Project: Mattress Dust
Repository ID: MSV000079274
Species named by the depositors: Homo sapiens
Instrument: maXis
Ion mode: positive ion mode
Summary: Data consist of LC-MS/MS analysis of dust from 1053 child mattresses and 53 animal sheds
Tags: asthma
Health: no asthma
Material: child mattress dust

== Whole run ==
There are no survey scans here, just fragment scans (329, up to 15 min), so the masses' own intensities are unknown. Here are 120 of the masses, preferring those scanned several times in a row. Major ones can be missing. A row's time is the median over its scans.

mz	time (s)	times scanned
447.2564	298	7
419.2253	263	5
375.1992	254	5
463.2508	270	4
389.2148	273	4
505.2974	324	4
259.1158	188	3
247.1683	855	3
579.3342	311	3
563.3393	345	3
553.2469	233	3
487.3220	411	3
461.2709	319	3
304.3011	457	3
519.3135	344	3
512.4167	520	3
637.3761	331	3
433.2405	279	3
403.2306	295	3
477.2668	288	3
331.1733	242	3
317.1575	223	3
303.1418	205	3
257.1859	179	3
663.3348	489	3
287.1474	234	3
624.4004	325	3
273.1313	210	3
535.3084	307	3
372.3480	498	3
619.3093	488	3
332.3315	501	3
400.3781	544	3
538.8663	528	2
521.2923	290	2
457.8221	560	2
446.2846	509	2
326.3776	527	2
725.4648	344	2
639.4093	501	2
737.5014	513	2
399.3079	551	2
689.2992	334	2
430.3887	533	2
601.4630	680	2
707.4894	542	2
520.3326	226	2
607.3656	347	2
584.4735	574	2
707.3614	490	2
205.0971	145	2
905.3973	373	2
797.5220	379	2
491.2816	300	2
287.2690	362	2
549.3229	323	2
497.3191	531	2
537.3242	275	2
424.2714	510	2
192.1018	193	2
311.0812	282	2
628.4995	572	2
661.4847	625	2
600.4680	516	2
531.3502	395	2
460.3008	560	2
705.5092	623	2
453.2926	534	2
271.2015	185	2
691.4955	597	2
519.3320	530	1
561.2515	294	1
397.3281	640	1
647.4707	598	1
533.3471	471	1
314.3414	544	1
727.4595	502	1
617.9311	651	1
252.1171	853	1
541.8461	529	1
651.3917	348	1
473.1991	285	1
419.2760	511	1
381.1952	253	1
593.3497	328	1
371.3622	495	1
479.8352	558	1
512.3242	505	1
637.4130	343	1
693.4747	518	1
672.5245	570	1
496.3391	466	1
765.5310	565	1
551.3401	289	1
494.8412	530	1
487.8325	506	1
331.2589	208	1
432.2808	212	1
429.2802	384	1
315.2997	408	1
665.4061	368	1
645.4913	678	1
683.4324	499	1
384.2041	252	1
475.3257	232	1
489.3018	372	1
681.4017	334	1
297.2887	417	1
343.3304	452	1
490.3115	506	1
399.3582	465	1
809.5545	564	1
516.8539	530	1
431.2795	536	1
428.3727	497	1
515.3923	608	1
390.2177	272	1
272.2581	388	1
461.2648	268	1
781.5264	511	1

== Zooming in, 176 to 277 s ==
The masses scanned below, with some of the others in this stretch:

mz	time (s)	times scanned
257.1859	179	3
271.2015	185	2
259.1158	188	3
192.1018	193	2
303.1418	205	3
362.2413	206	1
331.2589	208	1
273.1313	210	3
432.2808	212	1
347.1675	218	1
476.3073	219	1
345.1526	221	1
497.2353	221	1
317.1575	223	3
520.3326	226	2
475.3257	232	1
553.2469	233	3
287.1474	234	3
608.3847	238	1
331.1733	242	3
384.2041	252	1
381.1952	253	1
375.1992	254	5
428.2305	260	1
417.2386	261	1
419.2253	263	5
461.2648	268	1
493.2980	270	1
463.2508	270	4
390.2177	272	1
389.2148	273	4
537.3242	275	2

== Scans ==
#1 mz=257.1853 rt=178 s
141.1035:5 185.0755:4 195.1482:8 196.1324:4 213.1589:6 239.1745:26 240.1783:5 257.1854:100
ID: Likely formula C13H24N2O3 ([M+H]+, ion C13H25N2O3+). This scan alone may not settle the call.
Ranked candidates for C13H24N2O3 [M+H]+: 6-(5-butyl-2-oxoimidazolidin-4-yl)hexanoic acid, CCCCC1NC(=O)NC1CCCCCC(=O)O: 0.07; CC(O)C12CN3CC(C)(CN(C1)C3(C)CO)C2O (in silico): 0.05; something else: 0.88
Annotated peaks: 257.1854 = precursor; 239.1745 = C13H23N2O2+ loss of H2O; 213.1589 = C11H21N2O2+ loss of C2H4O; 196.1324 = C11H18NO2+ loss of C2H7NO; 195.1482 = C11H19N2O+ loss of C2H6O2; 141.1035 = C7H13N2O+

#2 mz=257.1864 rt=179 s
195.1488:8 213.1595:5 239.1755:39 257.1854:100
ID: Likely formula C13H24N2O3 ([M+H]+, ion C13H25N2O3+).
Ranked candidates for C13H24N2O3 [M+H]+: 6-(5-butyl-2-oxoimidazolidin-4-yl)hexanoic acid, CCCCC1NC(=O)NC1CCCCCC(=O)O: 0.09; CC(O)C12CN3CC(C)(CN(C1)C3(C)CO)C2O (in silico): 0.06; something else: 0.85
Annotated peaks: 257.1854 = precursor; 239.1755 = C13H23N2O2+ loss of H2O; 213.1595 = C11H21N2O2+ loss of C2H4O; 195.1488 = C11H19N2O+ loss of C2H6O2

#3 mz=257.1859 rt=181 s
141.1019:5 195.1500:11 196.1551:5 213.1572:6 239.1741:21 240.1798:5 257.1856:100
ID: Likely formula C13H24N2O3 ([M+H]+, ion C13H25N2O3+). This scan alone may not settle the call.
Ranked candidates for C13H24N2O3 [M+H]+: 6-(5-butyl-2-oxoimidazolidin-4-yl)hexanoic acid, CCCCC1NC(=O)NC1CCCCCC(=O)O: 0.07; CC(O)C12CN3CC(C)(CN(C1)C3(C)CO)C2O (in silico): 0.05; something else: 0.88
Annotated peaks: 257.1856 = precursor; 239.1741 = C13H23N2O2+ loss of H2O; 213.1572 = C11H21N2O2+ loss of C2H4O; 195.1500 = C11H19N2O+ loss of C2H6O2; 141.1019 = C7H13N2O+

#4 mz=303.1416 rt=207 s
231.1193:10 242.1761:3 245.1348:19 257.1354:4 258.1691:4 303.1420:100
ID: Neutral losses: CH2O2 to 257.1354. Formula candidates: C18H23O2S+ 0.30; C12H24NaO7+ 0.17.

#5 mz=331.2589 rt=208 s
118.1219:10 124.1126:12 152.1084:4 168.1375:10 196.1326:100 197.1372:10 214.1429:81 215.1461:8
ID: Tentative composition C17H35N2O4+.
Annotated peaks: 214.1429 = C11H20NO3+; 168.1375 = C10H18NO+; 152.1084 = C9H14NO+; 124.1126 = C8H14N+; 118.1219 = C6H16NO+

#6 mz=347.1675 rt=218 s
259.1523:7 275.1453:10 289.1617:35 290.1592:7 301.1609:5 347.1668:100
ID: Neutral losses: CH2O2 to 301.1609.

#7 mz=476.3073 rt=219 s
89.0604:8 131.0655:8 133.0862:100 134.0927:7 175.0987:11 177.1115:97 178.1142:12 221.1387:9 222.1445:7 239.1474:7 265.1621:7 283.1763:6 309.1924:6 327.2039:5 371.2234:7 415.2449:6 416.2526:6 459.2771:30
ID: [M+NH4]+ of C20H42O11, probably decaethylene glycol, OCCOCCOCCOCCOCCOCCOCCOCCOCCOCCO.
Ranked candidates for C20H42O11 [M+NH4]+: decaethylene glycol, OCCOCCOCCOCCOCCOCCOCCOCCOCCOCCO: 0.86; something else: 0.14
Annotated peaks: 459.2771 = C20H43O11+ loss of NH3; 416.2526 = C17H38NO10+ loss of C3H8O; 371.2234 = C16H35O9+ (*OCCOCCOCCOCCOCCOCCOCCOCCO); 283.1763 = C12H27O7+ (*OCCOCCOCCOCCOCCOCCO); 239.1474 = C10H23O6+ (*OCCOCCOCCOCCOCCO); 221.1387 = C10H21O5+ (*CCOCCOCCOCCOCCO); 177.1115 = C8H17O4+ (*CCOCCOCCOCCO); 133.0862 = C6H13O3+ (*CCOCCOCCO); 89.0604 = C4H9O2+ (*CCOCCO)

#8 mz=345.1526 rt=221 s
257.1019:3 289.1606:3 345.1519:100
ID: Tentatively bis[2-(2-hydroxyethoxy)ethyl] hexanedioate, O=C(CCCCC(=O)OCCOCCO)OCCOCCO (C14H26O8, [M+Na]+). This ion alone may not settle the call.
Annotated peaks: 345.1519 = precursor; 289.1606 = C12H26NaO6+ loss of C2O2

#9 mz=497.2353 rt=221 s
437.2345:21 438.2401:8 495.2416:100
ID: Elutes with scan 7, and together they fit one molecule, C20H42O11, as [M+NH4]+ there and [M+K]+ here. That would make the ion C20H42KO11+.

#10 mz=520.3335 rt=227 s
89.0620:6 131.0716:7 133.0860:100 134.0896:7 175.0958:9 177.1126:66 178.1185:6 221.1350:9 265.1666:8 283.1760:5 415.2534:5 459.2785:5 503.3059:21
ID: [M+NH4]+ of C22H46O12, probably undecaethylene glycol, OCCOCCOCCOCCOCCOCCOCCOCCOCCOCCOCCO. This scan alone may not settle the call.
Ranked candidates for C22H46O12 [M+NH4]+: undecaethylene glycol, OCCOCCOCCOCCOCCOCCOCCOCCOCCOCCOCCO: 0.81; something else: 0.19
Annotated peaks: 503.3059 = C22H47O12+ loss of NH3; 459.2785 = C20H43O11+ (*OCCOCCOCCOCCOCCOCCOCCOCCOCCOCCO); 415.2534 = C18H39O10+ (*OCCOCCOCCOCCOCCOCCOCCOCCOCCO); 283.1760 = C12H27O7+ (*OCCOCCOCCOCCOCCOCCO); 177.1126 = C8H17O4+ (*CCOCCOCCOCCO); 175.0958 = C8H15O4+; 133.0860 = C6H13O3+ (*CCOCCOCCO); 131.0716 = C6H11O3+

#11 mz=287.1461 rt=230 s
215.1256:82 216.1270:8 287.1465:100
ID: Likely formula C12H24O6 ([M+Na]+, ion C12H24NaO6+). This scan alone may not settle the call.
Ranked candidates for C12H24O6 [M+Na]+: 3-[2-[2-(2-propoxyethoxy)ethoxy]ethoxy]propanoic acid, CCCOCCOCCOCCOCCC(=O)O: 0.24; CC(O)COC(C)COC(C)COC(C)C(=O)O (in silico): 0.05; something else: 0.71

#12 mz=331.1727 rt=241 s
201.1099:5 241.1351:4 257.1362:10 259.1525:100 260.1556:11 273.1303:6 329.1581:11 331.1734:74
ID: Likely formula C14H28O7 ([M+Na]+, ion C14H28NaO7+). This scan alone may not settle the call.
Ranked candidates for C14H28O7 [M+Na]+: CCCOCCOCCOCCOCCOCCC(=O)O: 0.13; 2-[2-[2-[2-(2-butoxyethoxy)ethoxy]ethoxy]ethoxy]acetic acid, CCCCOCCOCCOCCOCCOCC(=O)O: 0.09; CC(CO)OCC(C)OCC(C)OCC(C)OCC(=O)O: 0.03; something else: 0.75

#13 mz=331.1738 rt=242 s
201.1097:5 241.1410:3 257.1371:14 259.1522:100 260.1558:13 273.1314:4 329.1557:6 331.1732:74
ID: Likely formula C14H28O7 ([M+Na]+, ion C14H28NaO7+). This scan alone may not settle the call.
Ranked candidates for C14H28O7 [M+Na]+: CCCOCCOCCOCCOCCOCCC(=O)O: 0.12; 2-[2-[2-[2-(2-butoxyethoxy)ethoxy]ethoxy]ethoxy]acetic acid, CCCCOCCOCCOCCOCCOCC(=O)O: 0.08; CC(CO)OCC(C)OCC(C)OCC(C)OCC(=O)O: 0.03; something else: 0.77

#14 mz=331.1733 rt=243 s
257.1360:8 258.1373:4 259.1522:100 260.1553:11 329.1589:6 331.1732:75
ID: Likely formula C14H28O7 ([M+Na]+, ion C14H28NaO7+). This scan alone may not settle the call.
Ranked candidates for C14H28O7 [M+Na]+: CCCOCCOCCOCCOCCOCCC(=O)O: 0.13; 2-[2-[2-[2-(2-butoxyethoxy)ethoxy]ethoxy]ethoxy]acetic acid, CCCCOCCOCCOCCOCCOCC(=O)O: 0.09; CC(CO)OCC(C)OCC(C)OCC(C)OCC(=O)O: 0.03; something else: 0.75

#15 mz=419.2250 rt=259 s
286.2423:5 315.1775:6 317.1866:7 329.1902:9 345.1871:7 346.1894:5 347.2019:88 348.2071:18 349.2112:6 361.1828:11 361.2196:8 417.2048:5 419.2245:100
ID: Likely formula C18H36O9 ([M+Na]+, ion C18H36NaO9+).
Ranked candidates for C18H36O9 [M+Na]+: CCCOCCOCCOCCOCCOCCOCCOCCC(=O)O: 0.06; O=C(O)CCOCCCOCCCOCCCOCCCOCC(O)CO (in silico): 0.04; CC(C)OCCOCCOCCOCCOCCOCCOCCC(=O)O: 0.04; COCCOCCOCCOCCOCCCOCCCOCCC(=O)O (in silico): 0.03; something else: 0.83
Annotated peaks: 419.2245 = precursor; 347.2019 = C15H32NaO7+ loss of C3H4O2; 329.1902 = C15H30NaO6+ loss of C3H6O3

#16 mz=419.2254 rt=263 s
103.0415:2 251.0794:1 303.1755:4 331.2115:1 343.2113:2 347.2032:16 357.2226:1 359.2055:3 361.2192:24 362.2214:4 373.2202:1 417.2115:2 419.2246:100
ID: Tentatively CCCCOCCOCCOCCOCCOCCOCCOCC(=O)O (C18H36O9, [M+Na]+). Likely class: Carboxylic acids and derivatives.
Ranked candidates for C18H36O9 [M+Na]+: CCCCOCCOCCOCCOCCOCCOCCOCC(=O)O: 0.68; something else: 0.32
Annotated peaks: 419.2246 = precursor; 373.2202 = C17H34NaO7+ loss of CH2O2; 357.2226 = C17H34NaO6+ loss of CH2O3; 303.1755 = C13H28NaO6+

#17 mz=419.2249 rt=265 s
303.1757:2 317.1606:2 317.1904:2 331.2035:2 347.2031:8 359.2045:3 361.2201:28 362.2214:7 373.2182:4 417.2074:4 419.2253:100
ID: Tentatively CCCCOCCOCCOCCOCCOCCOCCOCC(=O)O (C18H36O9, [M+Na]+).
Ranked candidates for C18H36O9 [M+Na]+: CCCCOCCOCCOCCOCCOCCOCCOCC(=O)O: 0.68; something else: 0.32
Annotated peaks: 419.2253 = precursor; 373.2182 = C17H34NaO7+ loss of CH2O2; 359.2045 = C16H32NaO7+ loss of C2H4O2; 317.1904 = C14H30NaO6+; 303.1757 = C13H28NaO6+

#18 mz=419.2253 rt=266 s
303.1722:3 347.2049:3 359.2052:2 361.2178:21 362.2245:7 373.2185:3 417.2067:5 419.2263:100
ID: Tentatively CCCCOCCOCCOCCOCCOCCOCCOCC(=O)O (C18H36O9, [M+Na]+).
Ranked candidates for C18H36O9 [M+Na]+: CCCCOCCOCCOCCOCCOCCOCCOCC(=O)O: 0.69; something else: 0.31
Annotated peaks: 419.2263 = precursor; 373.2185 = C17H34NaO7+ loss of CH2O2

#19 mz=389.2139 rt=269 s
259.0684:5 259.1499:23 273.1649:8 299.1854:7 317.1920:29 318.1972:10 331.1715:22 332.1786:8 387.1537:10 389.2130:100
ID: Likely formula C17H34O8 ([M+Na]+, ion C17H34NaO8+). This scan alone may not settle the call.
Ranked candidates for C17H34O8 [M+Na]+: CCCCOCCOCCOCCOCCOCCOCCC(=O)O: 0.19; CC(O)COC(C)COC(C)COC(C)COC(C)COCC(=O)O (in silico): 0.05; something else: 0.76
Annotated peaks: 389.2130 = precursor; 273.1649 = C12H26NaO5+; 259.1499 = C11H24NaO5+

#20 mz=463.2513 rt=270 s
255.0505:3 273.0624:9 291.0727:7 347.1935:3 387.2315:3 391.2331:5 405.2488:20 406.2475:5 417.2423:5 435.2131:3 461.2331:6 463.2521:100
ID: Composition C20H40NaO10+; not identified further. This scan alone may not settle the call.

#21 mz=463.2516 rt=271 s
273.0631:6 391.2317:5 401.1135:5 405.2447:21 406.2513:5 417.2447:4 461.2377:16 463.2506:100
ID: Likely formula C20H40O10 ([M+Na]+, ion C20H40NaO10+). This scan alone may not settle the call.
Ranked candidates for C20H40O10 [M+Na]+: CCCCOCCOCCOCCOCCOCCOCCOCCOCC(=O)O: 0.22; CCCOCCOCCOCCOCCOCCOCCOCCOCCC(=O)O: 0.04; something else: 0.74
Annotated peaks: 463.2506 = precursor; 417.2447 = C19H38NaO8+ loss of CH2O2

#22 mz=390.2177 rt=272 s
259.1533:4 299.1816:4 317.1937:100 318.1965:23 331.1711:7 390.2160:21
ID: Tentative composition C17H34NaO8+. What was isolated is the M+1 isotope of that ion.

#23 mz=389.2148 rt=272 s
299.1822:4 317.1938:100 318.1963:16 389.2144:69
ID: Tentative composition C17H34NaO8+.
Ranked candidates for C17H34O8 [M+Na]+: CCCCOCCOCCOCCOCCOCCOCCC(=O)O: 0.37; something else: 0.63

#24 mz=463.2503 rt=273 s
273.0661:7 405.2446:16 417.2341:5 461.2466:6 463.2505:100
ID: Composition C20H40NaO10+; not identified further. This scan alone may not settle the call.

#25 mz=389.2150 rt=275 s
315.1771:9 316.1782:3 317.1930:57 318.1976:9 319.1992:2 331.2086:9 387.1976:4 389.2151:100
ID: Tentative composition C17H34NaO8+.
Ranked candidates for C17H34O8 [M+Na]+: CCCCOCCOCCOCCOCCOCCOCCC(=O)O: 0.37; something else: 0.63

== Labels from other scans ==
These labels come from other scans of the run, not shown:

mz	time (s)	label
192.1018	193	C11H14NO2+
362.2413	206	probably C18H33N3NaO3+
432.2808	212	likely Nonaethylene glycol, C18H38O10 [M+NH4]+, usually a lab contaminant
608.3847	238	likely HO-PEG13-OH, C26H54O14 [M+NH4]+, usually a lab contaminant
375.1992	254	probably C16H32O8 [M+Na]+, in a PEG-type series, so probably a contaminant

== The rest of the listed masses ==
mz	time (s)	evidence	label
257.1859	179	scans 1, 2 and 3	probably C13H24N2O3 [M+H]+
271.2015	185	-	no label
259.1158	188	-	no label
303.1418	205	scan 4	no label
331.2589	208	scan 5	tentatively C17H35N2O4+
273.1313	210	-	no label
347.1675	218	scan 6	no label
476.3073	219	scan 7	likely decaethylene glycol, C20H42O11 [M+NH4]+, usually a lab contaminant
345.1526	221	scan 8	tentatively bis[2-(2-hydroxyethoxy)ethyl] hexanedioate, C14H26O8 [M+Na]+, usually a lab contaminant
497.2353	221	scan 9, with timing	probably [M+K]+ of the molecule that gives 476.3073 (likely decaethylene glycol), usually a lab contaminant
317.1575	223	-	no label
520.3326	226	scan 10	likely undecaethylene glycol, C22H46O12 [M+NH4]+, usually a lab contaminant
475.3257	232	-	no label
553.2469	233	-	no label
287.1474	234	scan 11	probably C12H24O6 [M+Na]+, in a PEG-type series, so probably a contaminant
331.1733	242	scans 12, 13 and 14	probably C14H28O7 [M+Na]+, in a PEG-type series, so probably a contaminant
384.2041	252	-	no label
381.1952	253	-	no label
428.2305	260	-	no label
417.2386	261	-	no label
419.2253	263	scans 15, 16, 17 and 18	tentatively CCCCOCCOCCOCCOCCOCCOCCOCC(=O)O, C18H36O9 [M+Na]+, usually a lab contaminant
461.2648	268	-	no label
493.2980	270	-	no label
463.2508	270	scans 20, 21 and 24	probably C20H40O10 [M+Na]+, in a PEG-type series, so probably a contaminant
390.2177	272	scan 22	perhaps an isotope peak of C17H34NaO8+
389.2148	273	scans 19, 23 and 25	probably C17H34O8 [M+Na]+
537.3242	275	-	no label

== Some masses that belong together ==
- At 219 s, 2 masses probably come from one molecule, likely decaethylene glycol (C20H42O11), usually a lab contaminant: 476.3073 [M+NH4]+ and 497.2353 [M+K]+.